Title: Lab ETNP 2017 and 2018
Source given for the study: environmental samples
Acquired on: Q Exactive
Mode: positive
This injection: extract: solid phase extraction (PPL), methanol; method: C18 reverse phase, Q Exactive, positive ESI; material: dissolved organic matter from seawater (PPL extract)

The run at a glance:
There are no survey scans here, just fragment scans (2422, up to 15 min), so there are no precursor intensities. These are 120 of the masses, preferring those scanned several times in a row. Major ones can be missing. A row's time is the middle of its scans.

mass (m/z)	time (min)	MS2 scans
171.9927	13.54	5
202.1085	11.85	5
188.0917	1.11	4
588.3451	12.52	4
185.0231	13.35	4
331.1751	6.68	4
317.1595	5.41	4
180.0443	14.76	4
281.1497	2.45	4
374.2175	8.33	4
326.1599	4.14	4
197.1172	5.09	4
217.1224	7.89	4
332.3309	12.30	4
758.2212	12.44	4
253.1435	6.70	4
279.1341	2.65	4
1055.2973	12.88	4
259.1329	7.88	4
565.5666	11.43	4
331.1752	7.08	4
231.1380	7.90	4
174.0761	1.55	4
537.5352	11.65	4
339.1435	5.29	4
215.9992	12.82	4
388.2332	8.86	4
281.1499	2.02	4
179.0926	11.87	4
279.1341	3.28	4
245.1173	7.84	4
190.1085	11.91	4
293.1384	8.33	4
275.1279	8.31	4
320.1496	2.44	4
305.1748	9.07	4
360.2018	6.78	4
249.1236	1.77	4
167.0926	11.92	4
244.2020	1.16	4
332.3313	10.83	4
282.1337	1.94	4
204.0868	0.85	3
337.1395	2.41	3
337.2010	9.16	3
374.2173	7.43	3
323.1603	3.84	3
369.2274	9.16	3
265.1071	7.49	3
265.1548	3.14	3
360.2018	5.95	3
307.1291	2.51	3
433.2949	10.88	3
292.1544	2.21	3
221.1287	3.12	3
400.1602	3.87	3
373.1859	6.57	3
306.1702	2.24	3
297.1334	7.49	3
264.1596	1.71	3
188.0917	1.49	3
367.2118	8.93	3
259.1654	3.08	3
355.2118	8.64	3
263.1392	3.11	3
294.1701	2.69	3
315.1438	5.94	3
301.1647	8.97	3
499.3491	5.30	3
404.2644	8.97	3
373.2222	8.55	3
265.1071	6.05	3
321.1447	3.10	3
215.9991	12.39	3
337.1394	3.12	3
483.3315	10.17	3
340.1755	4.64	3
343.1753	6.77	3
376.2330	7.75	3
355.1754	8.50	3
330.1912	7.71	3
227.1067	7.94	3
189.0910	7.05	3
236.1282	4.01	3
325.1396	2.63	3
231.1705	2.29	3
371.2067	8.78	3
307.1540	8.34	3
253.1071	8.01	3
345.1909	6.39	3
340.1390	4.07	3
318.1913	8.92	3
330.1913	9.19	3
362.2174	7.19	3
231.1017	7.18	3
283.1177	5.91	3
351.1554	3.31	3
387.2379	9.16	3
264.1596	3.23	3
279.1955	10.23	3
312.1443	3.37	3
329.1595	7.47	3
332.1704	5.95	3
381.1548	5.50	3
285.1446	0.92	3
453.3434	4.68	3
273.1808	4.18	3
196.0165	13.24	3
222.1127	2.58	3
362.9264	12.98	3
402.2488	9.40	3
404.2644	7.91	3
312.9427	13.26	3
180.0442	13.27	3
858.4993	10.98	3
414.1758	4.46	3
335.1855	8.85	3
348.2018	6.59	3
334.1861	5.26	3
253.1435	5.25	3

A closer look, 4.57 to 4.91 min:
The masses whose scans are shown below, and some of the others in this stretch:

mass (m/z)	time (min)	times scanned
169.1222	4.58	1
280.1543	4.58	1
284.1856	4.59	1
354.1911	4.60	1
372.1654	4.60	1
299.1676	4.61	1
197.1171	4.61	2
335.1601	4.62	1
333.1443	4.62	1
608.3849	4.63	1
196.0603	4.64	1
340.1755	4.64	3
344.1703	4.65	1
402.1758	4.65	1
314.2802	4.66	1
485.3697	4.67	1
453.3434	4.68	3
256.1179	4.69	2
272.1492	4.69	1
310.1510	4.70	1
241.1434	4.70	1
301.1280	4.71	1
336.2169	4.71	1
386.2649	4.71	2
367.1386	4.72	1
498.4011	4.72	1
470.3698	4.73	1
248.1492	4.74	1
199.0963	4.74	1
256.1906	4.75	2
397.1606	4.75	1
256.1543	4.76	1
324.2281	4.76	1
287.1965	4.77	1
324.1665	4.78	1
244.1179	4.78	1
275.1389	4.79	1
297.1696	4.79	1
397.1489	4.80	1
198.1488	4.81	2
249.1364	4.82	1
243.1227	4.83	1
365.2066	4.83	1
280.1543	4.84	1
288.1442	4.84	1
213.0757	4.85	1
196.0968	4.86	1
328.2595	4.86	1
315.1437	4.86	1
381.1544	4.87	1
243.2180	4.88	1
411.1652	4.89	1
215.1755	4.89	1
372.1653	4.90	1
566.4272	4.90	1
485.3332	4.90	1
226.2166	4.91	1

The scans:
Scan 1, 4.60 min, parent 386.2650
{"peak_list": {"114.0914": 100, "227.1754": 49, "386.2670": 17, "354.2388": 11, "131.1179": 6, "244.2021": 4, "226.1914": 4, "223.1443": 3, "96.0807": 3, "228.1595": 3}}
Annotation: Likely formula C19H35N3O5 ([M+H]+, ion C19H36N3O5+). Class: Fatty Acyls.
Peak assignments:
386.2670: C19H36N3O5+ precursor
354.2388: C18H32N3O4+
244.2021: C12H26N3O2+
227.1754: C12H23N2O2+
131.1179: C6H15N2O+
114.0914: C6H12NO+

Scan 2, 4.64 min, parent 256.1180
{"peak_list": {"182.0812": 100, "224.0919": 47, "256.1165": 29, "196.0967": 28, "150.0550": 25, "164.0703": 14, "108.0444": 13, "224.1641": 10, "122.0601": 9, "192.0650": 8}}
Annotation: The ion is C12H18NO5+.
Peak assignments:
256.1165: C12H18NO5+ precursor
224.0919: C11H14NO4+
196.0967: C10H14NO3+
192.0650: C10H10NO3+
182.0812: C9H12NO3+
164.0703: C9H10NO2+
150.0550: C8H8NO2+
122.0601: C7H8NO+
108.0444: C6H6NO+

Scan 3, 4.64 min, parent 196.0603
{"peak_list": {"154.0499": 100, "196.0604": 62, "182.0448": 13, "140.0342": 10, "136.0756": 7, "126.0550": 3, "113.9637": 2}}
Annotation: Likely formula C9H9NO4 ([M+H]+, ion C9H10NO4+). Class: Pyridines and derivatives.
Peak assignments:
196.0604: C9H10NO4+ precursor
182.0448: C8H8NO4+
154.0499: C7H8NO3+
140.0342: C6H6NO3+
Possible structures for C9H9NO4 [M+H]+ (probability):
COC(=O)c1cccc(C(=O)OC)n1 0.40
dimethyl pyridine-2,5-dicarboxylate, COC(=O)c1ccc(C(=O)OC)nc1 0.04
other 0.56

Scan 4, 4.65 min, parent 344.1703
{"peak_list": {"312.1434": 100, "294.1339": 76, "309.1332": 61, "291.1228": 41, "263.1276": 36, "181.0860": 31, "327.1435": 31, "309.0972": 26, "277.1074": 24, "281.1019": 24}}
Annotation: The ion is C16H26NO7+.
Peak assignments:
327.1435: C16H23O7+
312.1434: C15H22NO6+
309.1332: C16H21O6+
294.1339: C15H20NO5+
291.1228: C16H19O5+
281.1019: C14H17O6+
277.1074: C15H17O5+
263.1276: C15H19O4+
181.0860: C10H13O3+

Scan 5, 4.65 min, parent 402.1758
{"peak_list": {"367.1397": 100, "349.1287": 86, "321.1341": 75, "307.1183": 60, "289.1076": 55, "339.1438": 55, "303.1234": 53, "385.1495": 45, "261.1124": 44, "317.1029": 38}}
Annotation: Likely formula C18H24O9 ([M+NH4]+, ion C18H28NO9+).
Peak assignments:
385.1495: C18H25O9+
367.1397: C18H23O8+
349.1287: C18H21O7+
339.1438: C17H23O7+
321.1341: C17H21O6+
317.1029: C17H17O6+
307.1183: C16H19O6+
303.1234: C17H19O5+
289.1076: C16H17O5+
261.1124: C15H17O4+

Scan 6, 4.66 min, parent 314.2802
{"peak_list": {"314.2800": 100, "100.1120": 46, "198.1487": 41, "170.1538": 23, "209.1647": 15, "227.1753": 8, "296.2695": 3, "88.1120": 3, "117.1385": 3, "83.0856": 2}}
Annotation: Likely formula C17H35N3O2 ([M+H]+, ion C17H36N3O2+).
Peak assignments:
314.2800: C17H36N3O2+ precursor
296.2695: C17H34N3O+
227.1753: C12H23N2O2+
198.1487: C11H20NO2+
170.1538: C10H20NO+
117.1385: C6H17N2+
100.1120: C6H14N+
88.1120: C5H14N+
83.0856: C6H11+
Possible structures for C17H35N3O2 [M+H]+ (probability):
CCCCCNC(=O)CCCCC(=O)NCCCCCCN (in silico) 0.20
other 0.80

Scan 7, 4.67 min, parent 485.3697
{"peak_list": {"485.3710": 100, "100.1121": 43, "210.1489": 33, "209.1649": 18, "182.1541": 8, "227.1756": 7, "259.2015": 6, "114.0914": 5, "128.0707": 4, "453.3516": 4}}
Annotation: Likely formula C25H48N4O5 ([M+H]+, ion C25H49N4O5+). Class: Carboxylic acids and derivatives.
Peak assignments:
485.3710: C25H49N4O5+ precursor
259.2015: C13H27N2O3+
227.1756: C12H23N2O2+
210.1489: C12H20NO2+
209.1649: C12H21N2O+
182.1541: C11H20NO+
128.0707: C6H10NO2+
114.0914: C6H12NO+
100.1121: C6H14N+

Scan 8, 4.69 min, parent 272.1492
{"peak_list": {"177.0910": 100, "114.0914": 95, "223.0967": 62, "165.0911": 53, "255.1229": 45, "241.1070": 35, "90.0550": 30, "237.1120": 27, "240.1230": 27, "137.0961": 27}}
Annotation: The ion is C13H22NO5+.
Peak assignments:
255.1229: C13H19O5+
241.1070: C12H17O5+
240.1230: C12H18NO4+
237.1120: C13H17O4+
223.0967: C12H15O4+
177.0910: C11H13O2+
165.0911: C10H13O2+
137.0961: C9H13O+

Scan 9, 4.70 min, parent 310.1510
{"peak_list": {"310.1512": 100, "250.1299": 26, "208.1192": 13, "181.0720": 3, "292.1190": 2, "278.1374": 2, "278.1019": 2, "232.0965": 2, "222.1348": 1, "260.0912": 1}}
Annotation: Tentative composition C13H20N5O4+.
Peak assignments:
310.1512: C13H20N5O4+ precursor
250.1299: C11H16N5O2+
222.1348: C10H16N5O+
208.1192: C9H14N5O+
181.0720: C7H9N4O2+

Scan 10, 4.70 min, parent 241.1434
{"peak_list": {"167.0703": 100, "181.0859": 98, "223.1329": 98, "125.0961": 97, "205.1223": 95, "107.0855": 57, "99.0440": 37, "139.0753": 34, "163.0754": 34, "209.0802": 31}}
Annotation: Likely formula C13H20O4 ([M+H]+, ion C13H21O4+).
Peak assignments:
223.1329: C13H19O3+
205.1223: C13H17O2+
181.0859: C10H13O3+
167.0703: C9H11O3+
163.0754: C10H11O2+
139.0753: C8H11O2+
125.0961: C8H13O+
107.0855: C8H11+
99.0440: C5H7O2+

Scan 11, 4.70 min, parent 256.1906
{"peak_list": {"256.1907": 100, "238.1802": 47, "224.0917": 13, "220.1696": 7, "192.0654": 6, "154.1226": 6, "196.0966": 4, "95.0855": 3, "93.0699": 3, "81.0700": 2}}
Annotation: Likely formula C14H25NO3 ([M+H]+, ion C14H26NO3+).
Peak assignments:
256.1907: C14H26NO3+ precursor
238.1802: C14H24NO2+
220.1696: C14H22NO+
154.1226: C9H16NO+
95.0855: C7H11+
93.0699: C7H9+
81.0700: C6H9+

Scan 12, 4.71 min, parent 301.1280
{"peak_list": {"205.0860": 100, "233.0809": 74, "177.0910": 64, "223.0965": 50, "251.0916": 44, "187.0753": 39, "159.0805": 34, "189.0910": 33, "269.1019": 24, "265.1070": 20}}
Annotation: Likely formula C14H20O7 ([M+H]+, ion C14H21O7+).
Peak assignments:
269.1019: C13H17O6+
265.1070: C14H17O5+
251.0916: C13H15O5+
233.0809: C13H13O4+
223.0965: C12H15O4+
205.0860: C12H13O3+
189.0910: C12H13O2+
187.0753: C12H11O2+
177.0910: C11H13O2+
159.0805: C11H11O+

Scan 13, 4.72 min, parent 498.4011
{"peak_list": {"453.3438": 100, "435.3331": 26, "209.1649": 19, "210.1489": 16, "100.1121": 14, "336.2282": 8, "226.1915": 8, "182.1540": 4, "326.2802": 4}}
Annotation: Mass differences fit C2H7N to 453.3438. By mass alone: 100.1121 C6H14N+.

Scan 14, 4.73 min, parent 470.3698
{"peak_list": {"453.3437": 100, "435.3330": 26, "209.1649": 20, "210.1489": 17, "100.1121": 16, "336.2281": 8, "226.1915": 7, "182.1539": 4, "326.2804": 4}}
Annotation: [M+NH4]+ of C24H44N4O4; best candidate, uncertain: O=C1CCCCC(=O)NCCCCCCNC(=O)CCCCC(=O)NCCCCCCN1. Class: Lactams.
Peak assignments:
453.3437: C24H45N4O4+
435.3330: C24H43N4O3+
226.1915: C12H24N3O+
210.1489: C12H20NO2+
209.1649: C12H21N2O+
182.1539: C11H20NO+
100.1121: C6H14N+
Possible structures for C24H44N4O4 [M+NH4]+ (probability):
O=C1CCCCC(=O)NCCCCCCNC(=O)CCCCC(=O)NCCCCCCN1 0.68
other 0.32

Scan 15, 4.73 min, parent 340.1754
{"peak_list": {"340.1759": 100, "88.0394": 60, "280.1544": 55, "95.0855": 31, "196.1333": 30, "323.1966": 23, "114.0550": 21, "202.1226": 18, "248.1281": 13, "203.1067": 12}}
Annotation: The ion is C17H26NO6+.
Peak assignments:
340.1759: C17H26NO6+ precursor
280.1544: C15H22NO4+
248.1281: C14H18NO3+
203.1067: C13H15O2+
202.1226: C13H16NO+
196.1333: C11H18NO2+
114.0550: C5H8NO2+
95.0855: C7H11+
88.0394: C3H6NO2+

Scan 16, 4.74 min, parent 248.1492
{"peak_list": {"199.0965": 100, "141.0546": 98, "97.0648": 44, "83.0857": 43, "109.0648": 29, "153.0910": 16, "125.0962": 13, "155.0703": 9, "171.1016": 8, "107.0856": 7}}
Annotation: Likely formula C11H18O5 ([M+NH4]+, ion C11H22NO5+).
Peak assignments:
199.0965: C10H15O4+
171.1016: C9H15O3+
155.0703: C8H11O3+
153.0910: C9H13O2+
125.0962: C8H13O+
109.0648: C7H9O+
107.0856: C8H11+
97.0648: C6H9O+
83.0857: C6H11+

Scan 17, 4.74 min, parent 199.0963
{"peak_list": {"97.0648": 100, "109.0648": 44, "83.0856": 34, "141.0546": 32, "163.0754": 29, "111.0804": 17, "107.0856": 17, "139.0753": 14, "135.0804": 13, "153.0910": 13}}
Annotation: The ion is C10H15O4+.
Peak assignments:
163.0754: C10H11O2+
153.0910: C9H13O2+
141.0546: C7H9O3+
139.0753: C8H11O2+
135.0804: C9H11O+
111.0804: C7H11O+
109.0648: C7H9O+
107.0856: C8H11+
97.0648: C6H9O+
83.0856: C6H11+

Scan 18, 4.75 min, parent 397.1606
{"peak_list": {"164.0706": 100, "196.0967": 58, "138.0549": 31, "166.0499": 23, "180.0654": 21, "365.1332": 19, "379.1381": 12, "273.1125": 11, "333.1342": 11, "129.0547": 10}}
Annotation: Reads as calcium adduct ion (CaC12H29N4O8+).

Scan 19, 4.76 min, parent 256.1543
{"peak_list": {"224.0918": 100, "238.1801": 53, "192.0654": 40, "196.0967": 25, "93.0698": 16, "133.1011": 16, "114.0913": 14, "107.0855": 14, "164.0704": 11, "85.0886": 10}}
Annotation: Tentative composition C13H22NO4+.

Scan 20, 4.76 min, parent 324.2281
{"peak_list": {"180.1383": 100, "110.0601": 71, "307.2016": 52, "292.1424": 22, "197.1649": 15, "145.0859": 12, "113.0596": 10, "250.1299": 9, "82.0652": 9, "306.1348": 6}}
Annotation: The ion is C17H30N3O3+.
Peak assignments:
307.2016: C17H27N2O3+
197.1649: C11H21N2O+
180.1383: C11H18NO+
145.0859: C7H13O3+
113.0596: C6H9O2+
110.0601: C6H8NO+
82.0652: C5H8N+

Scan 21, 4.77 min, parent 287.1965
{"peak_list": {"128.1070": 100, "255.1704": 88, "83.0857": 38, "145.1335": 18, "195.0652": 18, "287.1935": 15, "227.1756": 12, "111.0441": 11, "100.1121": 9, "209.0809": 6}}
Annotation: The ion is C14H27N2O4+.
Peak assignments:
287.1935: C14H27N2O4+ precursor
255.1704: C13H23N2O3+
227.1756: C12H23N2O2+
145.1335: C7H17N2O+
128.1070: C7H14NO+
111.0441: C6H7O2+
100.1121: C6H14N+
83.0857: C6H11+

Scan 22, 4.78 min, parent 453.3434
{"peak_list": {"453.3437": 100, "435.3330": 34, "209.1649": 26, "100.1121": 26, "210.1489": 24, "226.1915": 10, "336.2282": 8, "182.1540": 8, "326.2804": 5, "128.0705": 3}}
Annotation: Elutes with scan 14, and the two masses fit one molecule, C24H44N4O4, as [M+NH4]+ there and [M+H]+ here. The ion is then C24H45N4O4+.
Peak assignments:
453.3437: C24H45N4O4+ precursor
435.3330: C24H43N4O3+
336.2282: C18H30N3O3+
326.2804: C18H36N3O2+
226.1915: C12H24N3O+
210.1489: C12H20NO2+
209.1649: C12H21N2O+
182.1540: C11H20NO+
128.0705: C6H10NO2+
100.1121: C6H14N+

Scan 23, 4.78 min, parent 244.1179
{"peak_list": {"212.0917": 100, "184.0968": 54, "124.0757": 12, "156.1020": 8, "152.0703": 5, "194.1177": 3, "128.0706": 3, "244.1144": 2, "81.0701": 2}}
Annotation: Likely formula C11H17NO5 ([M+H]+, ion C11H18NO5+). Class: Carboxylic acids and derivatives.
Peak assignments:
212.0917: C10H14NO4+
184.0968: C9H14NO3+
156.1020: C8H14NO2+
152.0703: C8H10NO2+
124.0757: C7H10NO+

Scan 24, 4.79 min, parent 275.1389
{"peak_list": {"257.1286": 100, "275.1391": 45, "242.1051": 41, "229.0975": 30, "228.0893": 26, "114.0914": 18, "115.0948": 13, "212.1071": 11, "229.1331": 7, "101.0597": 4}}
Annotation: Likely formula C15H18N2O3 ([M+H]+, ion C15H19N2O3+).
Peak assignments:
275.1391: C15H19N2O3+ precursor
257.1286: C15H17N2O2+
242.1051: C14H14N2O2+•
229.1331: C14H17N2O+
229.0975: C13H13N2O2+
228.0893: C13H12N2O2+•
212.1071: C14H14NO+
114.0914: C6H12NO+

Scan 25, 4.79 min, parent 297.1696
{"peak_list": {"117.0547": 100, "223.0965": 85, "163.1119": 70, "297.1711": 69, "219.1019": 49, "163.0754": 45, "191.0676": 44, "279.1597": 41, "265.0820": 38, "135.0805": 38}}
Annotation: The ion is C16H25O5+.
Peak assignments:
297.1711: C16H25O5+ precursor
279.1597: C16H23O4+
223.0965: C12H15O4+
219.1019: C13H15O3+
163.1119: C11H15O+
163.0754: C10H11O2+
135.0805: C9H11O+
117.0547: C5H9O3+

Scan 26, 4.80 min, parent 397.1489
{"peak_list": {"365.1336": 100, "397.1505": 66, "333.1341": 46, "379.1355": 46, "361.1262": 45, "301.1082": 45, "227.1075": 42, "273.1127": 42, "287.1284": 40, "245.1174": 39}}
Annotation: Likely formula C19H24O9 ([M+H]+, ion C19H25O9+).
Peak assignments:
397.1505: C19H25O9+ precursor
333.1341: C18H21O6+
287.1284: C17H19O4+
273.1127: C16H17O4+
245.1174: C15H17O3+
227.1075: C15H15O2+

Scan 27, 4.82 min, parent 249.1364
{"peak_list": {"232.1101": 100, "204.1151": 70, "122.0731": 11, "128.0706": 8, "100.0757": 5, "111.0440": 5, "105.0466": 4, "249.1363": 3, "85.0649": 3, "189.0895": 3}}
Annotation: Likely formula C11H21ClN2O2 ([M+H]+, ion C11H22ClN2O2+). Class: Fatty Acyls.
Peak assignments:
249.1363: C11H22ClN2O2+ precursor
232.1101: C11H19ClNO2+
204.1151: C10H19ClNO+
128.0706: C6H10NO2+
122.0731: C5H13ClN+
111.0440: C6H7O2+
100.0757: C5H10NO+
Possible structures for C11H21ClN2O2 [M+H]+ (probability):
NC(=O)CCCCC(=O)NCCCCCCl (in silico) 0.21
other 0.79

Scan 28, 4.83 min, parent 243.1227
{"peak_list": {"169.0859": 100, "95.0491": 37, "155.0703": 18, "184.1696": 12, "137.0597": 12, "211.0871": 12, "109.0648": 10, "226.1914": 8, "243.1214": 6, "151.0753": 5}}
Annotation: Likely formula C12H18O5 ([M+H]+, ion C12H19O5+).
Peak assignments:
243.1214: C12H19O5+ precursor
169.0859: C9H13O3+
155.0703: C8H11O3+
151.0753: C9H11O2+
137.0597: C8H9O2+
109.0648: C7H9O+
95.0491: C6H7O+

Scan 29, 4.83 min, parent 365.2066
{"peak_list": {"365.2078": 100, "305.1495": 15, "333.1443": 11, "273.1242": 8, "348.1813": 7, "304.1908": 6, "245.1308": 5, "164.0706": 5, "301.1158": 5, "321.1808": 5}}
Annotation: The ion is C19H29N2O5+. A better scan would help confirm this.
Peak assignments:
365.2078: C19H29N2O5+ precursor
348.1813: C19H26NO5+
321.1808: C17H25N2O4+
305.1495: C16H21N2O4+
304.1908: C18H26NO3+
164.0706: C9H10NO2+

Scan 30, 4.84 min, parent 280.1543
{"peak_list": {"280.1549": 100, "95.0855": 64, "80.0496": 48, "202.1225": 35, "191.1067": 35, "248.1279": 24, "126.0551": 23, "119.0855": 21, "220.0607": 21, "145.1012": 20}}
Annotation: The ion is C15H22NO4+.
Peak assignments:
280.1549: C15H22NO4+ precursor
248.1279: C14H18NO3+
202.1225: C13H16NO+
191.1067: C12H15O2+
145.1012: C11H13+
126.0551: C6H8NO2+
119.0855: C9H11+
95.0855: C7H11+
80.0496: C5H6N+

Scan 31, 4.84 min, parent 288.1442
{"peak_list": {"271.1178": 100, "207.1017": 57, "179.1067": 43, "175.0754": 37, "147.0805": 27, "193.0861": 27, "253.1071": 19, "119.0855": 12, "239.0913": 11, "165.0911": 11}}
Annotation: Likely formula C13H18O6 ([M+NH4]+, ion C13H22NO6+).
Peak assignments:
271.1178: C13H19O6+
253.1071: C13H17O5+
239.0913: C12H15O5+
207.1017: C12H15O3+
193.0861: C11H13O3+
179.1067: C11H15O2+
175.0754: C11H11O2+
165.0911: C10H13O2+
147.0805: C10H11O+
119.0855: C9H11+

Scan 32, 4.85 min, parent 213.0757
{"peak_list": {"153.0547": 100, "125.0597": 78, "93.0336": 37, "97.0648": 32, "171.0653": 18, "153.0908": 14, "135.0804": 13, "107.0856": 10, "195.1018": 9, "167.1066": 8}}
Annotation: Likely formula C10H12O5 ([M+H]+, ion C10H13O5+).
Peak assignments:
171.0653: C8H11O4+
153.0547: C8H9O3+
135.0804: C9H11O+
125.0597: C7H9O2+
107.0856: C8H11+
97.0648: C6H9O+
93.0336: C6H5O+

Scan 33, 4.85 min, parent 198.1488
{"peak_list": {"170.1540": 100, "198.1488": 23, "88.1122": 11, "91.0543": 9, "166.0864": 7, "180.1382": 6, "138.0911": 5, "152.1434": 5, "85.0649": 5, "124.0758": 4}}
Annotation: The ion is C11H20NO2+.
Peak assignments:
198.1488: C11H20NO2+ precursor
180.1382: C11H18NO+
170.1540: C10H20NO+
152.1434: C10H18N+
138.0911: C8H12NO+
91.0543: C7H7+
88.1122: C5H14N+
85.0649: C5H9O+

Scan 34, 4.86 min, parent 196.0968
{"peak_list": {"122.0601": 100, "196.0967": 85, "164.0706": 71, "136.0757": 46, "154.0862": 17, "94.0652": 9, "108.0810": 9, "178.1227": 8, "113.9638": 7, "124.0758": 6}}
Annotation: The ion is C10H14NO3+.
Peak assignments:
196.0967: C10H14NO3+ precursor
164.0706: C9H10NO2+
154.0862: C8H12NO2+
136.0757: C8H10NO+
124.0758: C7H10NO+
122.0601: C7H8NO+
108.0810: C7H10N+
94.0652: C6H8N+

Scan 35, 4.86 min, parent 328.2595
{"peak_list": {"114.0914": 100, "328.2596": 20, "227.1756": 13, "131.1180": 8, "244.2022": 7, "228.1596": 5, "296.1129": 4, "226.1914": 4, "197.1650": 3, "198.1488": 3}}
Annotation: Likely formula C17H33N3O3 ([M+H]+, ion C17H34N3O3+). Class: Fatty Acyls.
Peak assignments:
328.2596: C17H34N3O3+ precursor
244.2022: C12H26N3O2+
228.1596: C12H22NO3+
227.1756: C12H23N2O2+
131.1180: C6H15N2O+
114.0914: C6H12NO+

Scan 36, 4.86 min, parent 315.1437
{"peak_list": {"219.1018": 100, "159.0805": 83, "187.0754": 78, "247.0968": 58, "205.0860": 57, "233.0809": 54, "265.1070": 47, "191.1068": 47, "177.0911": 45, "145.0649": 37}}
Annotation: Likely formula C15H22O7 ([M+H]+, ion C15H23O7+).
Peak assignments:
265.1070: C14H17O5+
247.0968: C14H15O4+
233.0809: C13H13O4+
219.1018: C13H15O3+
205.0860: C12H13O3+
191.1068: C12H15O2+
187.0754: C12H11O2+
177.0911: C11H13O2+
159.0805: C11H11O+
145.0649: C10H9O+

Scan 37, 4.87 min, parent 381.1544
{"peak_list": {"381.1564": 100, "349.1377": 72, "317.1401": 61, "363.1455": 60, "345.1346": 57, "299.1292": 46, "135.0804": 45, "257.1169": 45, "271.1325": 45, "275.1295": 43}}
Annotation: Likely formula C19H24O8 ([M+H]+, ion C19H25O8+).
Peak assignments:
381.1564: C19H25O8+ precursor
271.1325: C17H19O3+
257.1169: C16H17O3+
135.0804: C9H11O+

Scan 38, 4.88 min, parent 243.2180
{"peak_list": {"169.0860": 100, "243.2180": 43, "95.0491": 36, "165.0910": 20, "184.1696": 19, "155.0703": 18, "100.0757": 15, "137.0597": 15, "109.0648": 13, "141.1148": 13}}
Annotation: The ion is C12H27N4O+. A better scan would help confirm this. Some main peaks are unassigned, so the spectrum may be mixed.

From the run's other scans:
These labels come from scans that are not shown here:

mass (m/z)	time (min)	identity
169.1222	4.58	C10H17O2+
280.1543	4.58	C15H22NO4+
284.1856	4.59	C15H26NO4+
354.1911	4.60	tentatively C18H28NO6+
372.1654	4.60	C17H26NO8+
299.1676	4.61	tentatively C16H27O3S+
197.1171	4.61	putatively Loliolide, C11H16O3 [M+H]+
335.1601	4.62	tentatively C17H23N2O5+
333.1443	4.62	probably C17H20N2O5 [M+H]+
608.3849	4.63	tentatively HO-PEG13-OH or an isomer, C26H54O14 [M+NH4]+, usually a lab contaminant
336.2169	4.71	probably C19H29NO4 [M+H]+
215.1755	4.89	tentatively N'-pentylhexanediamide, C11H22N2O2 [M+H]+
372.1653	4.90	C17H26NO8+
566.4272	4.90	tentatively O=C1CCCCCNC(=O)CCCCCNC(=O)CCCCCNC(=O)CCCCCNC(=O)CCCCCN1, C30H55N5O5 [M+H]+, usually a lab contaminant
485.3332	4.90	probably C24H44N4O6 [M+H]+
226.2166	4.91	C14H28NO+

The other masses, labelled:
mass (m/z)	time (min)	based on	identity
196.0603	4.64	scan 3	probably C9H9NO4 [M+H]+
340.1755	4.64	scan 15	C17H26NO6+
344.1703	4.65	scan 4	C16H26NO7+
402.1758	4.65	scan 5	probably C18H24O9 [M+NH4]+
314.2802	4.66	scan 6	probably C17H35N3O2 [M+H]+
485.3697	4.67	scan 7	probably C25H48N4O5 [M+H]+
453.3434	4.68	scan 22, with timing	probably [M+H]+ of the molecule that gives 470.3698 (tentatively O=C1CCCCC(=O)NCCCCCCNC(=O)CCCCC(=O)NCCCCCCN1), usually a lab contaminant
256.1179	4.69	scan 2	C12H18NO5+
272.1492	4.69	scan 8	C13H22NO5+
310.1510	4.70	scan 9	tentatively C13H20N5O4+
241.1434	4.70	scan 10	probably C13H20O4 [M+H]+
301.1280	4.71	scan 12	probably C14H20O7 [M+H]+
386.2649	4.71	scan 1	probably C19H35N3O5 [M+H]+
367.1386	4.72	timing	probably [M+H-H2O]+ of the molecule that gives 402.1758 (C18H24O9)
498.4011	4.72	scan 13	unassigned
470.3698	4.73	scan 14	tentatively O=C1CCCCC(=O)NCCCCCCNC(=O)CCCCC(=O)NCCCCCCN1, C24H44N4O4 [M+NH4]+, usually a lab contaminant
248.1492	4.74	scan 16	probably C11H18O5 [M+NH4]+
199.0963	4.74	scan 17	C10H15O4+
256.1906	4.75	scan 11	probably C14H25NO3 [M+H]+
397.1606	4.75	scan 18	probably a calcium adduct ion
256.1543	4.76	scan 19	tentatively C13H22NO4+
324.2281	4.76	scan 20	C17H30N3O3+
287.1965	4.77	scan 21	C14H27N2O4+
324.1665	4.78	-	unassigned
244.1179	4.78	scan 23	probably C11H17NO5 [M+H]+
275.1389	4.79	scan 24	probably C15H18N2O3 [M+H]+
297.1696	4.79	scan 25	C16H25O5+
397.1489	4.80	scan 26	probably C19H24O9 [M+H]+
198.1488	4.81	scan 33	C11H20NO2+
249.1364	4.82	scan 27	probably C11H21ClN2O2 [M+H]+
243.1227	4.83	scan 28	probably C12H18O5 [M+H]+
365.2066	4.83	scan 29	probably C19H29N2O5+
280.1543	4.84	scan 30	C15H22NO4+
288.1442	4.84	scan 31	probably C13H18O6 [M+NH4]+
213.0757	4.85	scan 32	probably C10H12O5 [M+H]+
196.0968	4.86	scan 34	C10H14NO3+
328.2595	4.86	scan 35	probably C17H33N3O3 [M+H]+
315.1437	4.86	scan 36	probably C15H22O7 [M+H]+
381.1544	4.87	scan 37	probably C19H24O8 [M+H]+
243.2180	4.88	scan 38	probably C12H27N4O+ (the spectrum may be mixed)
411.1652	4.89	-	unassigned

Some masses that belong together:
- At 4.65 min, 2 masses probably come from one molecule, C18H24O9: 402.1758 [M+NH4]+ and 367.1386 [M+H-H2O]+.
- At 4.73 min, 2 masses probably come from one molecule, tentatively O=C1CCCCC(=O)NCCCCCCNC(=O)CCCCC(=O)NCCCCCCN1 (C24H44N4O4), usually a lab contaminant: 470.3698 [M+NH4]+ and 453.3434 [M+H]+.